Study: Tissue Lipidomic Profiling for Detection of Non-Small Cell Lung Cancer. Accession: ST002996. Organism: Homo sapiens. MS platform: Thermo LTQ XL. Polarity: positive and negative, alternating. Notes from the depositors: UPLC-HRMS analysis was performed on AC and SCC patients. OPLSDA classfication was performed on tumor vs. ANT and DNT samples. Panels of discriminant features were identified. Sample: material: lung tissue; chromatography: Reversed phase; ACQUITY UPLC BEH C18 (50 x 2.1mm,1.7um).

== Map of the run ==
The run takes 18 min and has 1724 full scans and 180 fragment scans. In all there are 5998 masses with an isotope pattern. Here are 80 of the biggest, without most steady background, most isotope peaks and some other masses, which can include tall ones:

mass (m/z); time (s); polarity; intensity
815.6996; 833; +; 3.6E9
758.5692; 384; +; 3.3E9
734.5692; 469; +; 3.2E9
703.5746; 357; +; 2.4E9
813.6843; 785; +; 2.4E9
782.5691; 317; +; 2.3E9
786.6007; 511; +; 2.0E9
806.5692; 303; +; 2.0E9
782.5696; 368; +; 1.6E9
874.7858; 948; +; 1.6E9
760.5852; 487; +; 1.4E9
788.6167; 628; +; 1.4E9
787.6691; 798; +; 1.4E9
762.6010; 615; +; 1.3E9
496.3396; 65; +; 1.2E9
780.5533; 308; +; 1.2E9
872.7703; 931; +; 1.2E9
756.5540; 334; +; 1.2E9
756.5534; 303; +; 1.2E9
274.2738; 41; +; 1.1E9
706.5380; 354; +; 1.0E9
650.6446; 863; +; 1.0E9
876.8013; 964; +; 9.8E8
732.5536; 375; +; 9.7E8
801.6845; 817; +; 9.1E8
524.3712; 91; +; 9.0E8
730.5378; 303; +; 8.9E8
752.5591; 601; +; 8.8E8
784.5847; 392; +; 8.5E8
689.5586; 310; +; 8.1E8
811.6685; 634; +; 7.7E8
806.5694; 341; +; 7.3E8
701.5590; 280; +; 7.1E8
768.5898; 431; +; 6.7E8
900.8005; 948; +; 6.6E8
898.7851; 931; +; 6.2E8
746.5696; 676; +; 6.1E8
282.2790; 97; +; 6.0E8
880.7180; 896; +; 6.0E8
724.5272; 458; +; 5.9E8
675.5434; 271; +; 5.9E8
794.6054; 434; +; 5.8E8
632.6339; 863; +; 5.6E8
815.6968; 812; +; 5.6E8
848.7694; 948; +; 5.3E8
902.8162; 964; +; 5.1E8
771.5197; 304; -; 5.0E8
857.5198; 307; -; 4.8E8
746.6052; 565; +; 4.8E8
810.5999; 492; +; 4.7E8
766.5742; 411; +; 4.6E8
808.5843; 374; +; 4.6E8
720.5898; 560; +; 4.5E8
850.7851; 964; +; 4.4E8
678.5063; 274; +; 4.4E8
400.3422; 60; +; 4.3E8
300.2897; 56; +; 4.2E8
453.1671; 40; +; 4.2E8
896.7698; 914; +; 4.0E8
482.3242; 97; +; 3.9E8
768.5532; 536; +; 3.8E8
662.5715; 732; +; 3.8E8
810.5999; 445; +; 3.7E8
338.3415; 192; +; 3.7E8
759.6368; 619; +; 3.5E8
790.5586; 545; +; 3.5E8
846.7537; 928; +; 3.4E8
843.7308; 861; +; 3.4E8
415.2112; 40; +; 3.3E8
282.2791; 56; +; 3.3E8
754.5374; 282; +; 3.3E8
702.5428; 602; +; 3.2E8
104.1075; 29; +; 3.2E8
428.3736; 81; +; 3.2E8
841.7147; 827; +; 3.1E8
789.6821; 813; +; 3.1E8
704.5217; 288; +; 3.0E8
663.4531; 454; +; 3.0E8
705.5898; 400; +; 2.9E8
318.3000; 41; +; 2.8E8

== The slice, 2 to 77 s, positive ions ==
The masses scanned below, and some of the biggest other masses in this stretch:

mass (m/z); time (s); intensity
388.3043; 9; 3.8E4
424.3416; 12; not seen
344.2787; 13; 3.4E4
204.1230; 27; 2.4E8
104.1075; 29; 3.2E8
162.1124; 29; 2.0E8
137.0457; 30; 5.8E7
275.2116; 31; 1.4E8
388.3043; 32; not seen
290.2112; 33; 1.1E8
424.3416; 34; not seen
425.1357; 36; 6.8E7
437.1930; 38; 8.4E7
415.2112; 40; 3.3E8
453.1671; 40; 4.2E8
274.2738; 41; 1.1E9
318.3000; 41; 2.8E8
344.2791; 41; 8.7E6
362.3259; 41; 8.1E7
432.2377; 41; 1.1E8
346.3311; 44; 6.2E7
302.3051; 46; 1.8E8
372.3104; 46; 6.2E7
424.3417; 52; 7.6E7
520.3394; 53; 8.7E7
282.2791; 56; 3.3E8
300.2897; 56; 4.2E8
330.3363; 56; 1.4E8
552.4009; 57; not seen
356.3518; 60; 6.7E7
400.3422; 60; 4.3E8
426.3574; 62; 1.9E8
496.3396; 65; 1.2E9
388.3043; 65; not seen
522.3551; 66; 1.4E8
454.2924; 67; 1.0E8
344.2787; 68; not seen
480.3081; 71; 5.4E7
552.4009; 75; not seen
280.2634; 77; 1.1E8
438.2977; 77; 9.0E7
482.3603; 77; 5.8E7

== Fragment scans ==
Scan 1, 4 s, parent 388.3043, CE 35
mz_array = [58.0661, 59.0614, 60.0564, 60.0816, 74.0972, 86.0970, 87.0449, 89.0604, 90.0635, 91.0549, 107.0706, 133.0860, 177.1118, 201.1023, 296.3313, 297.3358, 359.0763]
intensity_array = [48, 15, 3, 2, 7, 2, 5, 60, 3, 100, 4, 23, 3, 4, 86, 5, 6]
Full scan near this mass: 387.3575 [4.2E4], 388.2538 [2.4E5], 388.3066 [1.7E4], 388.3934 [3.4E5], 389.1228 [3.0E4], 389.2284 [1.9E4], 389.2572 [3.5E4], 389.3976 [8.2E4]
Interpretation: Low-mass fragments fit 133.0860 C6H13O3+, 91.0549 C7H7+. Commonly read as 133.0860 (polyethylene glycol unit), 91.0549 (benzyl or tropylium), though other structures fit. The spectrum may be mixed.

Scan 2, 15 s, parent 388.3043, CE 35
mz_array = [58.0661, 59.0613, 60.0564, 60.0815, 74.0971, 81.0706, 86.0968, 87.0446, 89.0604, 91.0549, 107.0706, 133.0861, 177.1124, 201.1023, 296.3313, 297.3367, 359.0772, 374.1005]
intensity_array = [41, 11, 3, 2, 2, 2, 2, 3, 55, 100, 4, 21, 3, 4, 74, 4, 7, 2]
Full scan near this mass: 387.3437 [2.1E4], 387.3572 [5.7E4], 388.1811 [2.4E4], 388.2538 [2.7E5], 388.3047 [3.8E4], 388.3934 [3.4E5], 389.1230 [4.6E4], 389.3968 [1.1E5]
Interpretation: Low-mass fragments fit 133.0861 C6H13O3+, 91.0549 C7H7+. Commonly read as 133.0861 (polyethylene glycol unit), 91.0549 (benzyl or tropylium), though other structures fit. The spectrum may be mixed.

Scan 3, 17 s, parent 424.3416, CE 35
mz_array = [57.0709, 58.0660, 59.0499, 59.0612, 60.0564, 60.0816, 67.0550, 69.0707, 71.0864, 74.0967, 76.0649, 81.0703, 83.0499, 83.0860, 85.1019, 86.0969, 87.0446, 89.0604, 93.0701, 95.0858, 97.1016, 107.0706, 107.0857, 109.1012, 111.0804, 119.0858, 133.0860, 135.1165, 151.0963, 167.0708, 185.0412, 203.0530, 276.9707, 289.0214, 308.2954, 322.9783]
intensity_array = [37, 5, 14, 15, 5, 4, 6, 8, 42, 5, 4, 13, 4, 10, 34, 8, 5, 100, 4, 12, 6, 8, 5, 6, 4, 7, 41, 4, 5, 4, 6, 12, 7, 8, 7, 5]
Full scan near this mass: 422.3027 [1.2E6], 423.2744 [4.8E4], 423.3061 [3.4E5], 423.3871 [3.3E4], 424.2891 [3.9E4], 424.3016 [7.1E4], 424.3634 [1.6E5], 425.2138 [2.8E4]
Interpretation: Ion C25H46NO4+, likely [M+NH4]+ of C25H42O4; structure open. Confidence 0.90.
Peaks: 59.0499 = C3H7O+ | 67.0550 = C5H7+ | 69.0707 = C5H9+ | 71.0864 = C5H11+ | 81.0703 = C6H9+ | 83.0499 = C5H7O+ | 83.0860 = C6H11+ | 85.1019 = C6H13+ | 87.0446 = C4H7O2+ | 93.0701 = C7H9+ | 95.0858 = C7H11+ | 97.1016 = C7H13+ | 107.0706 = C4H11O3+ | 107.0857 = C8H11+ | 109.1012 = C8H13+ | 111.0804 = C7H11O+ | 119.0858 = C9H11+ | 135.1165 = C10H15+ | 151.0963 = C6H15O4+ | 308.2954 = C20H38NO+

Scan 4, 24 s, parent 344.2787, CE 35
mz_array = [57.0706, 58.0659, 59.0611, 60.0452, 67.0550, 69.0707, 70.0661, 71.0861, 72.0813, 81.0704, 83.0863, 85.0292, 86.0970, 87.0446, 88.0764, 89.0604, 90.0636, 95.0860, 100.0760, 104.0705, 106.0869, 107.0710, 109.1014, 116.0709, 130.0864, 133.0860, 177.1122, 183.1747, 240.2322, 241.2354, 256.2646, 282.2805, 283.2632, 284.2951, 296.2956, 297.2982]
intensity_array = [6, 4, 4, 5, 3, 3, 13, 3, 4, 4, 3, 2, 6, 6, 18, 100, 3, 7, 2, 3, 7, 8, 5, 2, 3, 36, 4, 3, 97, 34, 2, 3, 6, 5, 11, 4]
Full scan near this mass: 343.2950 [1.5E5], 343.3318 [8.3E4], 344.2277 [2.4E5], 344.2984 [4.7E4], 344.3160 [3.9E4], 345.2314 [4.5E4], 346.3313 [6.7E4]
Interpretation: Ion formula C19H38NO4+; adduct and structure open. Confidence 0.99.
Peaks: 57.0706 = C4H9+ | 81.0704 = C6H9+ | 87.0446 = C4H7O2+ | 95.0860 = C7H11+ | 107.0710 = C4H11O3+ | 109.1014 = C8H13+ | 240.2322 = C15H30NO+ | 283.2632 = C18H35O2+

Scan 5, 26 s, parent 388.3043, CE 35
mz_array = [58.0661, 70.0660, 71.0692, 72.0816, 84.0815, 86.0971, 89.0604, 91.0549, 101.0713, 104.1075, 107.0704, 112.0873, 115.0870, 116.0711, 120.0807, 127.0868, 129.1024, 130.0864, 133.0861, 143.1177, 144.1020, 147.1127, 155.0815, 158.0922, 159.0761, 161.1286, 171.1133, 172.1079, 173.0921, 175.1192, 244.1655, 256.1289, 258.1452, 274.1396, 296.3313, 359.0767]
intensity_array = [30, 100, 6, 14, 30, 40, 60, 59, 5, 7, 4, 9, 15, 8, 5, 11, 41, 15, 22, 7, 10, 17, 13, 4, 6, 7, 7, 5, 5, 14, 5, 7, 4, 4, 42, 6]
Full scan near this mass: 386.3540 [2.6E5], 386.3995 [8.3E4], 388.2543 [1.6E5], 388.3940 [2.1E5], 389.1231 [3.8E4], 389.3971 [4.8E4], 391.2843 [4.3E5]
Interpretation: Low-mass fragments fit 172.1079 C7H14N3O2+, 161.1286 C7H17N2O2+, 159.0761 C6H11N2O3+, 155.0815 C7H11N2O2+, 147.1127 C6H15N2O2+, 144.1020 C7H14NO2+, 143.1177 C7H15N2O+, 133.0861 C6H13O3+, 130.0864 C6H12NO2+, 129.1024 C6H13N2O+, 127.0868 C6H11N2O+, 116.0711 C5H10NO2+, 115.0870 C5H11N2O+, 104.1075 C5H14NO+, 101.0713 C4H9N2O+, 91.0549 C7H7+. Commonly read as 133.0861 (polyethylene glycol unit), 91.0549 (benzyl or tropylium), though other structures fit.

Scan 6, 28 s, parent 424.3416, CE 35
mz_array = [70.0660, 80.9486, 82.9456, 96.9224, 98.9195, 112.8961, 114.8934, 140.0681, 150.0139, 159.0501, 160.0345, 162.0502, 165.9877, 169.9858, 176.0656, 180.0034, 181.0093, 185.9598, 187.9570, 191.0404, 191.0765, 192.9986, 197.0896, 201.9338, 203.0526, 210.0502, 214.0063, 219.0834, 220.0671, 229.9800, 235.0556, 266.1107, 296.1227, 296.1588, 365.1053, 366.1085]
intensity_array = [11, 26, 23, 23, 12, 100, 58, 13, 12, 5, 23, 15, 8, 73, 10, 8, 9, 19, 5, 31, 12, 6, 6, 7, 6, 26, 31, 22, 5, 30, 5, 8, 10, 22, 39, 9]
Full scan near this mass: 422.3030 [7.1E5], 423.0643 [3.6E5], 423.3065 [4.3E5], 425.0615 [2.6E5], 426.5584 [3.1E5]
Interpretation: Ion formula C25H46NO4+; adduct and structure open. A better scan would help confirm this. Much of the strong signal is not assigned to this ion.

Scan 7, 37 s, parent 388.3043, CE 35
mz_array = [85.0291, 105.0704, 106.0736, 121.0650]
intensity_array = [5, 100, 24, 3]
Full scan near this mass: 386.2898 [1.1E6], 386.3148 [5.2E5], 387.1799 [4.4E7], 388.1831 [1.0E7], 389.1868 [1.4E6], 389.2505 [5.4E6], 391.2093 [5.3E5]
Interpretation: Low-mass fragments fit 105.0704 C8H9+. Tentative formulas, best first: C21H42NO5+ 0.26.

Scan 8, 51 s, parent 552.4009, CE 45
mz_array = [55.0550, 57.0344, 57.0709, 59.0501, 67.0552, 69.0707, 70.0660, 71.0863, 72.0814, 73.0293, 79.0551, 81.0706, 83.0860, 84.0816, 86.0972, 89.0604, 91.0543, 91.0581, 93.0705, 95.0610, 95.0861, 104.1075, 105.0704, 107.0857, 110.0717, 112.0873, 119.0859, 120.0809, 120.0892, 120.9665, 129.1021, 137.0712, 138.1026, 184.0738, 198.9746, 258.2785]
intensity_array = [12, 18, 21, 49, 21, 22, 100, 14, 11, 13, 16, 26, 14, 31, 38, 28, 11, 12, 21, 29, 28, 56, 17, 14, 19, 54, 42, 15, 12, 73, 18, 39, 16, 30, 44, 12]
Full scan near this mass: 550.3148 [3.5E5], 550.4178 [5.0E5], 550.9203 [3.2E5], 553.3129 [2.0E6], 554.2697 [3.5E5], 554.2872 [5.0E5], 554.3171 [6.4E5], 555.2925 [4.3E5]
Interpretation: Ion formula probably C28H59NO7P+. A better scan would help confirm this. Confidence 0.79.
Peaks: 55.0550 = C4H7+ | 69.0707 = C5H9+ | 70.0660 = C4H8N+ | 71.0863 = C5H11+ | 72.0814 = C4H10N+ | 73.0293 = C3H5O2+ | 79.0551 = C6H7+ | 81.0706 = C6H9+ | 83.0860 = C6H11+ | 84.0816 = C5H10N+ | 86.0972 = C5H12N+ | 91.0543 = C7H7+ | 93.0705 = C7H9+ | 95.0861 = C7H11+ | 104.1075 = C5H14NO+ | 105.0704 = C8H9+ | 107.0857 = C8H11+ | 119.0859 = C9H11+ | 120.0809 = C8H10N+ | 184.0738 = C5H15NO4P+ | 258.2785 = C16H36NO+

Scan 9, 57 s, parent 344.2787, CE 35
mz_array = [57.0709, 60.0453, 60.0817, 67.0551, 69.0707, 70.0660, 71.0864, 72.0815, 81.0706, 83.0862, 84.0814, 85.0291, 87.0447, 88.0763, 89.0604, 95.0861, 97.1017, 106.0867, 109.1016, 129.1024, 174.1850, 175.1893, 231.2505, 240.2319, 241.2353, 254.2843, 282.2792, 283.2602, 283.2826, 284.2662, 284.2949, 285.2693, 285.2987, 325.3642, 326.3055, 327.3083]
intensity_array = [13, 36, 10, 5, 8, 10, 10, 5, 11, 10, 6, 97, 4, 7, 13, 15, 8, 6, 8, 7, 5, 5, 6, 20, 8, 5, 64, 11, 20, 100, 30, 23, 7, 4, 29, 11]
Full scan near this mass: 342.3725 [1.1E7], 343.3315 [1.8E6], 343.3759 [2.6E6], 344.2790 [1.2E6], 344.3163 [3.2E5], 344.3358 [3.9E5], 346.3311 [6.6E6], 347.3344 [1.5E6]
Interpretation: Ion formula probably C19H38NO4+. Confidence 0.84. Class: Fatty Acyls.
Peaks: 60.0453 = C2H6NO+ | 60.0817 = C3H10N+ | 67.0551 = C5H7+ | 69.0707 = C5H9+ | 70.0660 = C4H8N+ | 71.0864 = C5H11+ | 72.0815 = C4H10N+ | 81.0706 = C6H9+ | 83.0862 = C6H11+ | 84.0814 = C5H10N+ | 85.0291 = C4H5O2+ | 87.0447 = C4H7O2+ | 88.0763 = C4H10NO+ | 95.0861 = C7H11+ | 97.1017 = C7H13+ | 106.0867 = C4H12NO2+ | 109.1016 = C8H13+ | 174.1850 = C10H24NO+ | 240.2319 = C15H30NO+ | 254.2843 = C17H36N+ | 282.2792 = C18H36NO+

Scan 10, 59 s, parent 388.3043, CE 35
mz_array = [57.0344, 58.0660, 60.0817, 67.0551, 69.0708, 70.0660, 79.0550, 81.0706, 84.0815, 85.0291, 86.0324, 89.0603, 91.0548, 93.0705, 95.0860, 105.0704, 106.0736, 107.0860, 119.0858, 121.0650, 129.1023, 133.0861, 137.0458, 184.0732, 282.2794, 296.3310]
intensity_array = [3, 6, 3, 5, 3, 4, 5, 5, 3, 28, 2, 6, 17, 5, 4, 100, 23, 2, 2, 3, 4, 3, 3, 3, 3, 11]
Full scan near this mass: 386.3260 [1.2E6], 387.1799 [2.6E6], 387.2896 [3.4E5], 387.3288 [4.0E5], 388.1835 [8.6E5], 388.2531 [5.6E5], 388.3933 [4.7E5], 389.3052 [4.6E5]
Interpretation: Low-mass fragments fit 105.0704 C8H9+, 91.0548 C7H7+, 89.0603 C4H9O2+. Commonly read as 91.0548 (benzyl or tropylium), though other structures fit. Tentative formulas, best first: C21H42NO5+ 0.23.

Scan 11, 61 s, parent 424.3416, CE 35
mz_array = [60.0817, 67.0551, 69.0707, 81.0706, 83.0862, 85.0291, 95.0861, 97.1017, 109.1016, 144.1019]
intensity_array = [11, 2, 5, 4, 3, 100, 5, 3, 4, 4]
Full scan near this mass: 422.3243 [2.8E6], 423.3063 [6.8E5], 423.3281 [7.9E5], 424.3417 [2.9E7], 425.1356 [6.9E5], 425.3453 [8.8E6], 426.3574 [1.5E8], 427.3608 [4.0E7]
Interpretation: Ion formula C25H46NO4+; adduct and structure open. Confidence 1.00. Class: Fatty Acyls.
Peaks: 60.0817 = C3H10N+ | 69.0707 = C5H9+ | 81.0706 = C6H9+ | 85.0291 = C4H5O2+ | 95.0861 = C7H11+

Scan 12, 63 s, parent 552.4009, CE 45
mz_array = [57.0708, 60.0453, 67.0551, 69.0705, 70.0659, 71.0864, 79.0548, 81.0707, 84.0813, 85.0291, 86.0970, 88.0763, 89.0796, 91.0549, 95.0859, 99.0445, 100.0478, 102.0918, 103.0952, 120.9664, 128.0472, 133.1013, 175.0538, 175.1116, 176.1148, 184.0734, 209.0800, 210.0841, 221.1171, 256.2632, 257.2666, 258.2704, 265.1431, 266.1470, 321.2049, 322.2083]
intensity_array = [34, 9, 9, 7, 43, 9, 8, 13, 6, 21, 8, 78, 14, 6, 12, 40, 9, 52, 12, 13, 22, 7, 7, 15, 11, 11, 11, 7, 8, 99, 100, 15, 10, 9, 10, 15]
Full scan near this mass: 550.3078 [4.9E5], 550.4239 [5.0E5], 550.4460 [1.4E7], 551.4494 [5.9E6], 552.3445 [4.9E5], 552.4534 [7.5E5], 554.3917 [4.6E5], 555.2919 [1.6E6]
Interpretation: Low-mass fragments fit 133.1013 C10H13+, 102.0918 C5H12NO+, 99.0445 C5H7O2+, 95.0859 C7H11+, 88.0763 C4H10NO+, 86.0970 C5H12N+, 85.0291 C4H5O2+, 84.0813 C5H10N+, 79.0548 C6H7+, 69.0705 C5H9+.

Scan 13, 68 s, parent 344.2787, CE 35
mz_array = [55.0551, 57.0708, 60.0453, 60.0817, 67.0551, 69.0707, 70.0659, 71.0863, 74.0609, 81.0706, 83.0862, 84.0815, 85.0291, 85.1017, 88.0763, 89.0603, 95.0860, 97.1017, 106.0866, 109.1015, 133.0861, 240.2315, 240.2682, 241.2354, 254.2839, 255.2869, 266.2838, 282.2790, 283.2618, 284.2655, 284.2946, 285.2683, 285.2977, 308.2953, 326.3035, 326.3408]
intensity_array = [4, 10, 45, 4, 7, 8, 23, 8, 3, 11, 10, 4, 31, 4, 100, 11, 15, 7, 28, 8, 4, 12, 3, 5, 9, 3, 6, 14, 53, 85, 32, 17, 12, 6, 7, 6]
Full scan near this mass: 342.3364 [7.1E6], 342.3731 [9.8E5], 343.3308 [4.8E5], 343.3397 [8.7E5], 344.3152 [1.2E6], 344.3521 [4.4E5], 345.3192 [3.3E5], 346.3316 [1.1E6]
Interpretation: Ion formula probably C19H38NO4+. Confidence 0.52.
Peaks: 57.0708 = C4H9+ | 60.0453 = C2H6NO+ | 60.0817 = C3H10N+ | 67.0551 = C5H7+ | 69.0707 = C5H9+ | 70.0659 = C4H8N+ | 71.0863 = C5H11+ | 81.0706 = C6H9+ | 83.0862 = C6H11+ | 85.0291 = C4H5O2+ | 85.1017 = C6H13+ | 88.0763 = C4H10NO+ | 95.0860 = C7H11+ | 97.1017 = C7H13+ | 106.0866 = C4H12NO2+ | 109.1015 = C8H13+ | 240.2315 = C15H30NO+ | 254.2839 = C17H36N+ | 266.2838 = C18H36N+ | 282.2790 = C18H36NO+ | 283.2618 = C18H35O2+

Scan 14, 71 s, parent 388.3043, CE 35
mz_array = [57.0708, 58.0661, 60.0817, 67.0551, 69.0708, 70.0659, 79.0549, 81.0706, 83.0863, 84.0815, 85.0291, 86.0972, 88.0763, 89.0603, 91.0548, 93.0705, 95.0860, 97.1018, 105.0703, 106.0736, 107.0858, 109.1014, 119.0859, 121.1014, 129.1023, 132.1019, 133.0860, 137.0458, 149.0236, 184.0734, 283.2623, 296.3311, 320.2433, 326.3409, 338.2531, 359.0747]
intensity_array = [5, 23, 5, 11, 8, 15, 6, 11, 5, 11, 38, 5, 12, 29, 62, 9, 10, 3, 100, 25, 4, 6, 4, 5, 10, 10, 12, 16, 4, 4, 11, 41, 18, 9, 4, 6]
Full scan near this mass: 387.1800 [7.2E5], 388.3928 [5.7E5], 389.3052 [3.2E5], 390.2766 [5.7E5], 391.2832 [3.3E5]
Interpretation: Low-mass fragments fit 137.0458 C5H5N4O+, 133.0860 C6H13O3+, 132.1019 C6H14NO2+, 129.1023 C6H13N2O+, 109.1014 C8H13+, 105.0703 C8H9+, 95.0860 C7H11+, 93.0705 C7H9+, 91.0548 C7H7+, 89.0603 C4H9O2+, 88.0763 C4H10NO+. Commonly read as 91.0548 (benzyl or tropylium), 89.0603 (polyethylene glycol unit), though other structures fit. Tentative formulas, best first: C21H42NO5+ 0.29.

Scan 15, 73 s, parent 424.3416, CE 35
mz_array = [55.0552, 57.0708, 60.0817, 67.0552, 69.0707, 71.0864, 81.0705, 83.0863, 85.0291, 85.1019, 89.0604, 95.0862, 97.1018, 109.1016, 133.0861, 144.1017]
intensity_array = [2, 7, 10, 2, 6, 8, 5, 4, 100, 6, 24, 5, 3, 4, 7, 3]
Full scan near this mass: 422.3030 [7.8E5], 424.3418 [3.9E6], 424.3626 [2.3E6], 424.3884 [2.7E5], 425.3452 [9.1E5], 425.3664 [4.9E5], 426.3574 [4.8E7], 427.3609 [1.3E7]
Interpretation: Ion formula C25H46NO4+; adduct and structure open. Confidence 1.00. Class: Fatty Acyls.
Peaks: 69.0707 = C5H9+ | 71.0864 = C5H11+ | 81.0705 = C6H9+ | 85.0291 = C4H5O2+ | 85.1019 = C6H13+ | 95.0862 = C7H11+

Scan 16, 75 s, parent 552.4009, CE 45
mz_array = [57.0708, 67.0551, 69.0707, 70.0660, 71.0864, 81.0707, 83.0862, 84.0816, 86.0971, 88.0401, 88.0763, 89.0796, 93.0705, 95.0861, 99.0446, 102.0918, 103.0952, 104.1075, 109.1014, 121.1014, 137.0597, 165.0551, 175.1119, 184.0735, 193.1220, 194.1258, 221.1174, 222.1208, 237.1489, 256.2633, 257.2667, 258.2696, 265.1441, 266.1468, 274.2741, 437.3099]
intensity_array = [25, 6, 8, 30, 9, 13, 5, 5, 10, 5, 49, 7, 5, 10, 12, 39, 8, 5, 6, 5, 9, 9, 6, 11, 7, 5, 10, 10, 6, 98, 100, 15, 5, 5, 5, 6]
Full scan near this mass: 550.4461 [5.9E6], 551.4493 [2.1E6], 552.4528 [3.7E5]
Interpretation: Low-mass fragments fit 109.1014 C8H13+, 102.0918 C5H12NO+, 99.0446 C5H7O2+, 95.0861 C7H11+, 93.0705 C7H9+, 88.0763 C4H10NO+, 83.0862 C6H11+.

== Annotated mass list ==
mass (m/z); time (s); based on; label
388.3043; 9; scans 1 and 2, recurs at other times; no label (perhaps background, or a peak's tail)
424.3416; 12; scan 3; probably C25H42O4 [M+NH4]+ (not in the survey scan, so doubtful)
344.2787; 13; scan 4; C19H38NO4+
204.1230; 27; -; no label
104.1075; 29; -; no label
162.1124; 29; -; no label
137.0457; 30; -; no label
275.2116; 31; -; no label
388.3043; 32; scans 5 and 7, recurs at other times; no label (perhaps background, or a peak's tail)
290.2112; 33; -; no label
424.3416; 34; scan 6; probably C25H46NO4+ (the spectrum may be mixed) (not in the survey scan, so doubtful)
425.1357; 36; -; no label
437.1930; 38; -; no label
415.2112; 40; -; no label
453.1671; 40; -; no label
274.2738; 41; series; probably an ethoxylated polymer, in a series with steps of C2H4O
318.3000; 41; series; probably an ethoxylated polymer, in a series with steps of C2H4O
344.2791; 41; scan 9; tentatively C19H38NO4+
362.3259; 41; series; probably an ethoxylated polymer, in a series with steps of C2H4O
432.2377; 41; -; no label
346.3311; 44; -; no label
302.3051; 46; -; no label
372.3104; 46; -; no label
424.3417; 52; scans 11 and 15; C25H46NO4+
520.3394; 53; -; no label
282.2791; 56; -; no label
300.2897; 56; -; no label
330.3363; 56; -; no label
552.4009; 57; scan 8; tentatively C28H59NO7P+ (not in the survey scan, so doubtful)
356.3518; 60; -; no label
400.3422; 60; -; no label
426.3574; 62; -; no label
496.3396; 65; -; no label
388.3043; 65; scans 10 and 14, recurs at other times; no label (perhaps background, or a peak's tail)
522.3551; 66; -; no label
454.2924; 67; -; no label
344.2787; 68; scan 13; tentatively C19H38NO4+ (not in the survey scan, so doubtful)
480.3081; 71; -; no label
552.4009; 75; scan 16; no label
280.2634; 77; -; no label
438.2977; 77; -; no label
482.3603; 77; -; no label